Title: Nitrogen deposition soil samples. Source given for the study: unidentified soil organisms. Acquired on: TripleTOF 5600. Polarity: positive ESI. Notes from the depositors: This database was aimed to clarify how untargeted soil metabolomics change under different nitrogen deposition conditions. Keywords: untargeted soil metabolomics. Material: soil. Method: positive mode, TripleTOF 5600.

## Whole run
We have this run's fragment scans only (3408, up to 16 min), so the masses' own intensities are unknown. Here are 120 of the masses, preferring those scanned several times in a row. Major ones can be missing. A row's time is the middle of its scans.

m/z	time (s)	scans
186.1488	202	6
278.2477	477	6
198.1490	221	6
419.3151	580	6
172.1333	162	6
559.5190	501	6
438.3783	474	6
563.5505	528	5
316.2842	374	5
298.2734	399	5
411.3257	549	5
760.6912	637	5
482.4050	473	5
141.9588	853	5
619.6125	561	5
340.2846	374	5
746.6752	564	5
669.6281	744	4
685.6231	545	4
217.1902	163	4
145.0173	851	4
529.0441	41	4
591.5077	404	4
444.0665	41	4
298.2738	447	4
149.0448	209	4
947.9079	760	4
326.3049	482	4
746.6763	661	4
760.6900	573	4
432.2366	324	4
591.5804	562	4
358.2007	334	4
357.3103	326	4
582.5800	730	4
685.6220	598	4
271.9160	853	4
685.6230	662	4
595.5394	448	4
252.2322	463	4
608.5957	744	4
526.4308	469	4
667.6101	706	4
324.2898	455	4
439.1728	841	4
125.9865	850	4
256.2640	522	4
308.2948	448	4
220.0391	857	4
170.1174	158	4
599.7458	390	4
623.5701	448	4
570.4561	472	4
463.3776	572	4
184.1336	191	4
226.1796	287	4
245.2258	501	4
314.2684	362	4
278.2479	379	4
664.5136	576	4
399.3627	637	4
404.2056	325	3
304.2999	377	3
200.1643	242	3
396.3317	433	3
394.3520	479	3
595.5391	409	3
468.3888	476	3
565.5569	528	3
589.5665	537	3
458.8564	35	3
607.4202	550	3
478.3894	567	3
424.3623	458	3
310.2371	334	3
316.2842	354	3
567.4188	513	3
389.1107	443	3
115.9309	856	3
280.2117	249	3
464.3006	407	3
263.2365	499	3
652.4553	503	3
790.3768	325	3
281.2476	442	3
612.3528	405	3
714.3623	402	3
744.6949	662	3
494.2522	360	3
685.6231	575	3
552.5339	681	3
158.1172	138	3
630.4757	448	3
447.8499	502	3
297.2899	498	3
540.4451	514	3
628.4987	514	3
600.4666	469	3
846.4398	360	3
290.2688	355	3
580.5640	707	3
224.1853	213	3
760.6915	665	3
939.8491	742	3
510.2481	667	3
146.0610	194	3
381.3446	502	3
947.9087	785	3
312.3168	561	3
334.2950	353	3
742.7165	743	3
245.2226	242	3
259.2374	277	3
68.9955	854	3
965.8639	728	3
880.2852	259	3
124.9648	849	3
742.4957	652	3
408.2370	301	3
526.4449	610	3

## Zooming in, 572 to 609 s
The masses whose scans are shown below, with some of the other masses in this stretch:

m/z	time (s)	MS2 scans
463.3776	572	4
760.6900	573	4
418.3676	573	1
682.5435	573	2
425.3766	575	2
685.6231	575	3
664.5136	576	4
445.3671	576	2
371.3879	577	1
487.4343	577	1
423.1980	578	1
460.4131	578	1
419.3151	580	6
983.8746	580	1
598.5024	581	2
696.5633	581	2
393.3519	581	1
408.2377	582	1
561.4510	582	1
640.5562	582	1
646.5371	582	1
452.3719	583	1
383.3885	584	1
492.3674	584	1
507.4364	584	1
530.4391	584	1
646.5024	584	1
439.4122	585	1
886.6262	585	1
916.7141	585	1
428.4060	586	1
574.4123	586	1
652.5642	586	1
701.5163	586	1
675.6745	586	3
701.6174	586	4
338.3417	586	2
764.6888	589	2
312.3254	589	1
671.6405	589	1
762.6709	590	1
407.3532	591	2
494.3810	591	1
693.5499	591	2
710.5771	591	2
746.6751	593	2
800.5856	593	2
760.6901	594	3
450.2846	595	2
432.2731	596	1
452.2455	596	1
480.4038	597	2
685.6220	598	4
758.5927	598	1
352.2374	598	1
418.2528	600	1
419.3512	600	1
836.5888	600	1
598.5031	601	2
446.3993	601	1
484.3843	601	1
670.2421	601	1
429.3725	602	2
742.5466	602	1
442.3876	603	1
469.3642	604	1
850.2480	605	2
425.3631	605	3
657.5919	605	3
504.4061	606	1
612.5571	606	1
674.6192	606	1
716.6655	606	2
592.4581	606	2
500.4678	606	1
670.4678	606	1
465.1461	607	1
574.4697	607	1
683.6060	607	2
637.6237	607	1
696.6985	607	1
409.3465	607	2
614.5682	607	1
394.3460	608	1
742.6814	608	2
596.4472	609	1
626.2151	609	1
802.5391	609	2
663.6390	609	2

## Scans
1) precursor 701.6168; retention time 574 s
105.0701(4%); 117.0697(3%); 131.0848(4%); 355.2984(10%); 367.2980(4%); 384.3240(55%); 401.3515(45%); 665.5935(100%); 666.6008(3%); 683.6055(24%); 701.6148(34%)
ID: Best ion formula, uncertain: C44H81N2O4+. (p = 0.83).
Assigned peaks: 701.6148 = C44H81N2O4+ precursor | 683.6055 = C44H79N2O3+ loss of H2O | 401.3515 = C26H45N2O+

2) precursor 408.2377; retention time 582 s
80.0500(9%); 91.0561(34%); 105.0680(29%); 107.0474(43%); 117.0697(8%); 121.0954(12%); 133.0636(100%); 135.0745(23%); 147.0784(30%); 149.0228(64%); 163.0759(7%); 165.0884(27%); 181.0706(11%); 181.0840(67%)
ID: Best ion formula, uncertain: C22H34NO6+. This ion alone may not settle the call. Some main peaks are unassigned, so the spectrum may be mixed.

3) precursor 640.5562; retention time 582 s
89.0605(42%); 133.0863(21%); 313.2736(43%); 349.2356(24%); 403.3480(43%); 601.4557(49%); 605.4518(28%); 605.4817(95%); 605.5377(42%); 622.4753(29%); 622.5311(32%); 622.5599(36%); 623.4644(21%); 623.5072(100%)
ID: Low-mass fragments fit 89.0605 C4H9O2+. Commonly read as 89.0605 (polyethylene glycol unit), though other structures fit.

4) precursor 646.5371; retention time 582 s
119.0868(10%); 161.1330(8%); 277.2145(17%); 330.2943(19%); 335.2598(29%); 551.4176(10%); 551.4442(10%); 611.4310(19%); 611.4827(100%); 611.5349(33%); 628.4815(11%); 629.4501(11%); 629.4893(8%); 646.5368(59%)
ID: Low-mass fragments fit 161.1330 C12H17+, 119.0868 C9H11+.

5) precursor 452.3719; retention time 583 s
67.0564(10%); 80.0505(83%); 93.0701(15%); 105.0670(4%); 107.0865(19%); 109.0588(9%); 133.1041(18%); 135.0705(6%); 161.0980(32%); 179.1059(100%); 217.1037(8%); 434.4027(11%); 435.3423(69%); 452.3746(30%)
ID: Low-mass fragments fit 107.0865 C8H11+, 93.0701 C7H9+, 80.0505 C5H6N+.

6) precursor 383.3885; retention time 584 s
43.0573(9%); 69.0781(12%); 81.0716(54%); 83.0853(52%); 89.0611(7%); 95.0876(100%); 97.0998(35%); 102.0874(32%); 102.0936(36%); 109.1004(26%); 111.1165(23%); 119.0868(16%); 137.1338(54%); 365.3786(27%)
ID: Precursor loses H2O to 365.3786. Low-mass fragments fit 111.1165 C8H15+, 83.0853 C6H11+.

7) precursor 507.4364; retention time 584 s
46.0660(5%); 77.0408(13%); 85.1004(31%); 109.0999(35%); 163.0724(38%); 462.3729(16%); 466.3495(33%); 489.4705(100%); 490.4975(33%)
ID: Low-mass fragments fit 85.1004 C6H13+, 46.0660 C2H8N+.

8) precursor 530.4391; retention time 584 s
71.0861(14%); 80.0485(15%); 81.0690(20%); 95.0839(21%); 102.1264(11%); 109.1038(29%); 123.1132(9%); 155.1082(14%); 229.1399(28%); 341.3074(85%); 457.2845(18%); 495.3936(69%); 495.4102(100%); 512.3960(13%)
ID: Low-mass fragments fit 71.0861 C5H11+.

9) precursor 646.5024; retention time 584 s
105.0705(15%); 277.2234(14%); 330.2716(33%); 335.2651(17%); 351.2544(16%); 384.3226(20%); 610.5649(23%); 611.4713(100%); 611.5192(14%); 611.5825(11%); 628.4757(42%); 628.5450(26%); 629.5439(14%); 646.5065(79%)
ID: Best ion formula, uncertain: C39H68NO6+. (p = 0.77).
Assigned peaks: 646.5065 = C39H68NO6+ precursor | 611.4713 = C39H63O5+ loss of H2O + NH3 | 351.2544 = C21H35O4+ | 105.0705 = C8H9+

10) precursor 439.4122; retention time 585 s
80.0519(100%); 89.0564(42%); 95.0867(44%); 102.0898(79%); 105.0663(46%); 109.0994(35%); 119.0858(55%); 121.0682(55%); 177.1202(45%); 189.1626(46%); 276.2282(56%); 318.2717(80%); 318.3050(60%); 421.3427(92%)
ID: Low-mass fragments fit 119.0858 C9H11+, 95.0867 C7H11+.

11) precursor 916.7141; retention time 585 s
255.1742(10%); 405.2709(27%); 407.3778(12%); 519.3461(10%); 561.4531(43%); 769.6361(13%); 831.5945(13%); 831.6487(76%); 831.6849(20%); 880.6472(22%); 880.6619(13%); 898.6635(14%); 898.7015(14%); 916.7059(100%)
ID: Precursor loses H2O to 898.7015.

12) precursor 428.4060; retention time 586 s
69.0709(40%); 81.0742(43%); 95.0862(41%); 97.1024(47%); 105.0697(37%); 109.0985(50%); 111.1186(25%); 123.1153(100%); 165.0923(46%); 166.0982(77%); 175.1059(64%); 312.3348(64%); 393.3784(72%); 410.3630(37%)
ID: Low-mass fragments fit 165.0923 C10H13O2+, 105.0697 C8H9+, 95.0862 C7H11+, 69.0709 C5H9+.

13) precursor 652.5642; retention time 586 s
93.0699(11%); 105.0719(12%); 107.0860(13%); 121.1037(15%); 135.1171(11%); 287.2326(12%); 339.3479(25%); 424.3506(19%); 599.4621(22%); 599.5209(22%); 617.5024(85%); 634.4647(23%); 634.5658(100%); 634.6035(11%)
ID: Low-mass fragments fit 135.1171 C10H15+, 107.0860 C8H11+, 93.0699 C7H9+.

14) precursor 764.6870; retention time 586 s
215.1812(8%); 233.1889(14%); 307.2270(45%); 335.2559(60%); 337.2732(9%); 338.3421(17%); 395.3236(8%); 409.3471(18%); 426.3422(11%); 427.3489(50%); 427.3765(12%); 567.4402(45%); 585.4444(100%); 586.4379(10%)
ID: Unassigned.

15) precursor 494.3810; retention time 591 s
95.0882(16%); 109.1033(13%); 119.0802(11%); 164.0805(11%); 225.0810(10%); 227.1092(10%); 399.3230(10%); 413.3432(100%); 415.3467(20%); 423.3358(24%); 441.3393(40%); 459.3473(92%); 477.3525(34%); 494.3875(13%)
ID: Best ion formula, uncertain: C29H52NO5+. A better scan would help confirm this. (p = 0.69).
Assigned peaks: 494.3875 = C29H52NO5+ precursor | 459.3473 = C29H47O4+ loss of H2O + NH3 | 441.3393 = C29H45O3+ loss of 2 H2O + NH3 | 423.3358 = C25H45NO4+• | 413.3432 = C28H45O2+

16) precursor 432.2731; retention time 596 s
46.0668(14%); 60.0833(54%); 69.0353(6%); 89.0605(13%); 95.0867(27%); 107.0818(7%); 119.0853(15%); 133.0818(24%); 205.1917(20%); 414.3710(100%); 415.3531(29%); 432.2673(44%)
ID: Best ion formula, uncertain: C25H38NO5+. This ion alone may not settle the call.

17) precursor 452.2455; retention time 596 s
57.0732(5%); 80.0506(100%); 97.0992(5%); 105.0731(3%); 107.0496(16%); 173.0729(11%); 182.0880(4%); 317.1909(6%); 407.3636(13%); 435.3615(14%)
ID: Low-mass fragments fit 107.0496 C7H7O+, 80.0506 C5H6N+.

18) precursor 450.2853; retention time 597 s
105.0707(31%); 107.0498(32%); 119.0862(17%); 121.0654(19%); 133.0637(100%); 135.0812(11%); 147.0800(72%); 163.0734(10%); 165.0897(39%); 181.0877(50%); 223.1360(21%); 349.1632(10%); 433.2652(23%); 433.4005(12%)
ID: Ion formula C25H40NO6+; adduct and structure open. (p = 0.99). Class: Benzene and substituted derivatives.
Assigned peaks: 349.1632 = C19H25O6+ loss of C6H15N | 223.1360 = C16H17N+• | 181.0877 = C13H11N+• | 147.0800 = C10H11O+ | 135.0812 = C9H11O+ | 121.0654 = C8H9O+ | 119.0862 = C9H11+ | 107.0498 = C7H7O+ | 105.0707 = C8H9+

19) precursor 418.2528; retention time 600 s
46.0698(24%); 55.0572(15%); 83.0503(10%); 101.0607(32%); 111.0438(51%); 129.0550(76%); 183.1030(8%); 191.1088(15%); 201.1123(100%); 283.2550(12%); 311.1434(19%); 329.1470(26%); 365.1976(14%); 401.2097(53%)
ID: Low-mass fragments fit 101.0607 C5H9O2+, 83.0503 C5H7O+.

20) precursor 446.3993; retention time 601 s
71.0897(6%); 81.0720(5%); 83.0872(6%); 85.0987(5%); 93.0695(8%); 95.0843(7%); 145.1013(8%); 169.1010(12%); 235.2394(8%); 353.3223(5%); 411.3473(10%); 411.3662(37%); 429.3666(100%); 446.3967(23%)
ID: Best ion formula, uncertain: C29H52NO2+.

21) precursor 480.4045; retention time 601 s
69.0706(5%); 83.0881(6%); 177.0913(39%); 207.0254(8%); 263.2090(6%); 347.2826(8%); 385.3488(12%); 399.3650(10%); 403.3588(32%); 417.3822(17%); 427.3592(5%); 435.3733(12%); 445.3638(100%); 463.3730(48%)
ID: Ion C29H54NO4+, likely [M+NH4]+ of C29H50O4; structure open.

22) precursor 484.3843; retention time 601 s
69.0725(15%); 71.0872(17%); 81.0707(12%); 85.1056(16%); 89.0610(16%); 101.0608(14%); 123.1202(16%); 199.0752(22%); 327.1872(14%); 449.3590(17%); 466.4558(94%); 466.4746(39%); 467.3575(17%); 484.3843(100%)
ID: Best ion formula, uncertain: C24H54NO8+. This spectrum alone may not be enough to confirm it.

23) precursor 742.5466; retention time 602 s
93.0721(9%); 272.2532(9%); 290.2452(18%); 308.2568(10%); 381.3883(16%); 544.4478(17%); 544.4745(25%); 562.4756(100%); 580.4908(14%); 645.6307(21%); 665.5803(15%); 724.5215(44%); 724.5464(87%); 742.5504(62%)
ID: A weak lead: HexCer 35:3;O4, C41H75NO10, [M+H]+.

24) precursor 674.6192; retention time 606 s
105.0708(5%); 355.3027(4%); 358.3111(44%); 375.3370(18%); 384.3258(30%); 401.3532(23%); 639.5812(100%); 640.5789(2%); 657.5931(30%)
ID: Best ion formula, uncertain: C42H80N3O3+. This ion alone may not settle the call. (p = 0.78).
Assigned peaks: 657.5931 = C42H77N2O3+ loss of NH3 | 639.5812 = C42H75N2O2+ loss of H2O + NH3 | 401.3532 = C26H45N2O+ | 375.3370 = C24H43N2O+ | 358.3111 = C24H40NO+ | 105.0708 = C8H9+

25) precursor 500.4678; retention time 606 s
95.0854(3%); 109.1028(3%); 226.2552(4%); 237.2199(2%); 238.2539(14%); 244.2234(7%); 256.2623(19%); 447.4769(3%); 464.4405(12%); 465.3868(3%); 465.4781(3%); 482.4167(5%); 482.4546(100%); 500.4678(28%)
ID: Best ion formula, uncertain: C30H62NO4+. A better scan would help confirm this. (p = 0.87).
Assigned peaks: 500.4678 = C30H62NO4+ precursor | 482.4546 = C30H60NO3+ loss of H2O | 256.2623 = C16H34NO+ | 238.2539 = C16H32N+

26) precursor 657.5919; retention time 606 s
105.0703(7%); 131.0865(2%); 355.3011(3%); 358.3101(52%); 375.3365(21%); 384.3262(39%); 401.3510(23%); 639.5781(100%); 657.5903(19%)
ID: Ion C42H77N2O3+, likely [M+H]+ of C42H76N2O3; structure open. (p = 0.85). Class: Fatty Acyls.
Assigned peaks: 657.5903 = C42H77N2O3+ precursor | 401.3510 = C26H45N2O+ | 384.3262 = C26H42NO+ | 375.3365 = C24H43N2O+ | 358.3101 = C24H40NO+ | 105.0703 = C8H9+

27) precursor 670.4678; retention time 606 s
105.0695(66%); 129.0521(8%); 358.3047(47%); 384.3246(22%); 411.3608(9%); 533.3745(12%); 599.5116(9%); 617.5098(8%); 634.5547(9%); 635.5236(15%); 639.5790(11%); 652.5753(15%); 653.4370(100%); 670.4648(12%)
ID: Best ion formula, uncertain: C40H64NO7+. A better scan would help confirm this.

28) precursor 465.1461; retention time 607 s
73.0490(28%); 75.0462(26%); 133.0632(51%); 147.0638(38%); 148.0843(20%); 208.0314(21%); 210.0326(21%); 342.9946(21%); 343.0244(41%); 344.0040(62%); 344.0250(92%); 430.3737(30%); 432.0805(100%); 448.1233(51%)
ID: Unknown.

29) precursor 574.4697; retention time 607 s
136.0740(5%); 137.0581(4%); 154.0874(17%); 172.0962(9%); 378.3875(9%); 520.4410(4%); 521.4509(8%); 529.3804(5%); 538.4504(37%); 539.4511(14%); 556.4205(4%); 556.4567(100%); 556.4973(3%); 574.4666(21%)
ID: Ion C32H64NO7+, likely [M+H]+ of C32H63NO7; structure open. (p = 0.76).
Assigned peaks: 574.4666 = C32H64NO7+ precursor | 556.4567 = C32H62NO6+ loss of H2O | 538.4504 = C32H60NO5+ loss of 2 H2O | 172.0962 = C8H14NO3+ | 154.0874 = C8H12NO2+

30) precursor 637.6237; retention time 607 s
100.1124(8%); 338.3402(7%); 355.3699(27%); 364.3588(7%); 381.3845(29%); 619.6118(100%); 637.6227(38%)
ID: Ion formula C40H81N2O3+; adduct and structure open. (p = 1.00). Class: Fatty Acyls.
Assigned peaks: 637.6227 = C40H81N2O3+ precursor | 619.6118 = C40H79N2O2+ loss of H2O | 381.3845 = C24H49N2O+ | 364.3588 = C24H46NO+ | 355.3699 = C22H47N2O+ | 338.3402 = C22H44NO+ | 100.1124 = C6H14N+

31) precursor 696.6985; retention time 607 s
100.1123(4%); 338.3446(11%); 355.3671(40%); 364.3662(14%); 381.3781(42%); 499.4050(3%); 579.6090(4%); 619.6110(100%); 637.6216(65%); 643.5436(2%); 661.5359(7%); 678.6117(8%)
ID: Likely inorganic or metal-containing ion. (p = 0.80)

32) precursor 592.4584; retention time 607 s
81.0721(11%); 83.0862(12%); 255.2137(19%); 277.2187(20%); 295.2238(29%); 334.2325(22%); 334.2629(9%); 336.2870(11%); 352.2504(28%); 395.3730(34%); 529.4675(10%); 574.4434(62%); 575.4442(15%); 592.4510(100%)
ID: Low-mass fragments fit 83.0862 C6H11+.

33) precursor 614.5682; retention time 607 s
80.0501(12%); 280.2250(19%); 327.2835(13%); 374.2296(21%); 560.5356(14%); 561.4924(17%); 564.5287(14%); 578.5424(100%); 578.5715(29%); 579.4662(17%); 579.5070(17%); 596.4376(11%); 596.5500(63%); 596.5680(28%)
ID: Precursor loses 3 H2O to 560.5356. Low-mass fragments fit 80.0501 C5H6N+.

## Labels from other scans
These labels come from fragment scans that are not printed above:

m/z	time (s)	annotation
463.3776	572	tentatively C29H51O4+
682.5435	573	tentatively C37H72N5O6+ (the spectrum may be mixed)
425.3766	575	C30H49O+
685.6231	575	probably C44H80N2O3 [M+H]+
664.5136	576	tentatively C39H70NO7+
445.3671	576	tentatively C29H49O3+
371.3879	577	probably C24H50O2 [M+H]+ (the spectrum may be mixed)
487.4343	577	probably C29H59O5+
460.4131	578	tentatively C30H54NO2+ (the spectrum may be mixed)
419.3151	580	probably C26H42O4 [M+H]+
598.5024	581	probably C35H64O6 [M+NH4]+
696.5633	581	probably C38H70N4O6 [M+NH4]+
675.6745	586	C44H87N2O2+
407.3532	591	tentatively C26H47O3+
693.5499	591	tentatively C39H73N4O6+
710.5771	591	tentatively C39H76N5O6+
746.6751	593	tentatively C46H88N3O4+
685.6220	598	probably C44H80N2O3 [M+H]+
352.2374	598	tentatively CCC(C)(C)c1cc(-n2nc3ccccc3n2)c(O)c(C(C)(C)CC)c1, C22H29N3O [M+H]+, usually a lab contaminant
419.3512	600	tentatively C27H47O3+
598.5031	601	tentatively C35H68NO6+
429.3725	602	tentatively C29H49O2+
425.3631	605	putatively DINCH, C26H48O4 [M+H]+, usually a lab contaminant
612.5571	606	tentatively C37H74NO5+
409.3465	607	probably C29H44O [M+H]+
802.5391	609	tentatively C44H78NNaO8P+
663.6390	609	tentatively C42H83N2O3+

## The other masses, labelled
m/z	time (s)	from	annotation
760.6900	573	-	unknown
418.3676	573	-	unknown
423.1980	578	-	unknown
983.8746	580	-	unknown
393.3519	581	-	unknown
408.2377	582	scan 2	tentatively C22H34NO6+ (the spectrum may be mixed)
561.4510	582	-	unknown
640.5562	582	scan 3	unknown
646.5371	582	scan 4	unknown
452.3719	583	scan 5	unknown
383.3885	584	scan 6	unknown
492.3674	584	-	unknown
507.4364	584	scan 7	unknown
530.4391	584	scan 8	unknown
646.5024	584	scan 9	tentatively C39H68NO6+
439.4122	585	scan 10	unknown
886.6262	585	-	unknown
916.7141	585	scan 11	unknown
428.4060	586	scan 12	unknown
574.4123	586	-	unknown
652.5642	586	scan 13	unknown
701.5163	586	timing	probably [M+Na]+ of the molecule that gives 696.5633 (C38H70N4O6)
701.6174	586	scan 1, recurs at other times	tentatively C44H81N2O4+ (perhaps background, or a peak's tail)
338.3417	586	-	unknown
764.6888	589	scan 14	unknown
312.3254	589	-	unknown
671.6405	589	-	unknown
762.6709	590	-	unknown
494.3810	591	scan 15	tentatively C29H52NO5+
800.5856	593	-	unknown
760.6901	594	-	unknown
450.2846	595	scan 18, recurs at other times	C25H40NO6+ (perhaps background, or a peak's tail)
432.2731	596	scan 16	tentatively C25H38NO5+
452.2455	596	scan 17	unknown
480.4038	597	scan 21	probably C29H50O4 [M+NH4]+
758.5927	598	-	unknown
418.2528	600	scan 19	unknown
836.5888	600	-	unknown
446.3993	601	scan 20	tentatively C29H52NO2+
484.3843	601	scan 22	tentatively C24H54NO8+
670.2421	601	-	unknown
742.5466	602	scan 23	tentatively HexCer 35:3;O4, C41H75NO10 [M+H]+
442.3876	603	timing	probably [M+NH4]+ of the molecule that gives 425.3631 (putatively DINCH), usually a lab contaminant
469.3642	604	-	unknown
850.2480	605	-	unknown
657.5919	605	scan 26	probably C42H76N2O3 [M+H]+
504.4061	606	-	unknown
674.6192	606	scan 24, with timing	probably [M+NH4]+ of the molecule that gives 657.5919 (C42H76N2O3)
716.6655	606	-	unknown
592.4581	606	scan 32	unknown
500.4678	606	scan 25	tentatively C30H62NO4+
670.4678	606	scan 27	tentatively C40H64NO7+
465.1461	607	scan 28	unknown
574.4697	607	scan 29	probably C32H63NO7 [M+H]+
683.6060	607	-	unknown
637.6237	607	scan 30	C40H81N2O3+
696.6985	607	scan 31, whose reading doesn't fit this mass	unknown
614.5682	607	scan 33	unknown
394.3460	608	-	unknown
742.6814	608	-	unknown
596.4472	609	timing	probably [M+Na]+ of the molecule that gives 574.4697 (C32H63NO7)
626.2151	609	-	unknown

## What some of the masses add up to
- At 581 s, 2 masses probably come from one molecule, C38H70N4O6: 696.5633 [M+NH4]+ and 701.5163 [M+Na]+.
- At 605 s, 2 masses probably come from one molecule, putatively DINCH (C26H48O4), usually a lab contaminant: 425.3631 [M+H]+ and 442.3876 [M+NH4]+.
- At 605 s, 2 masses probably come from one molecule, C42H76N2O3: 657.5919 [M+H]+ and 674.6192 [M+NH4]+.
- At 607 s, 2 masses probably come from one molecule, C32H63NO7: 574.4697 [M+H]+ and 596.4472 [M+Na]+.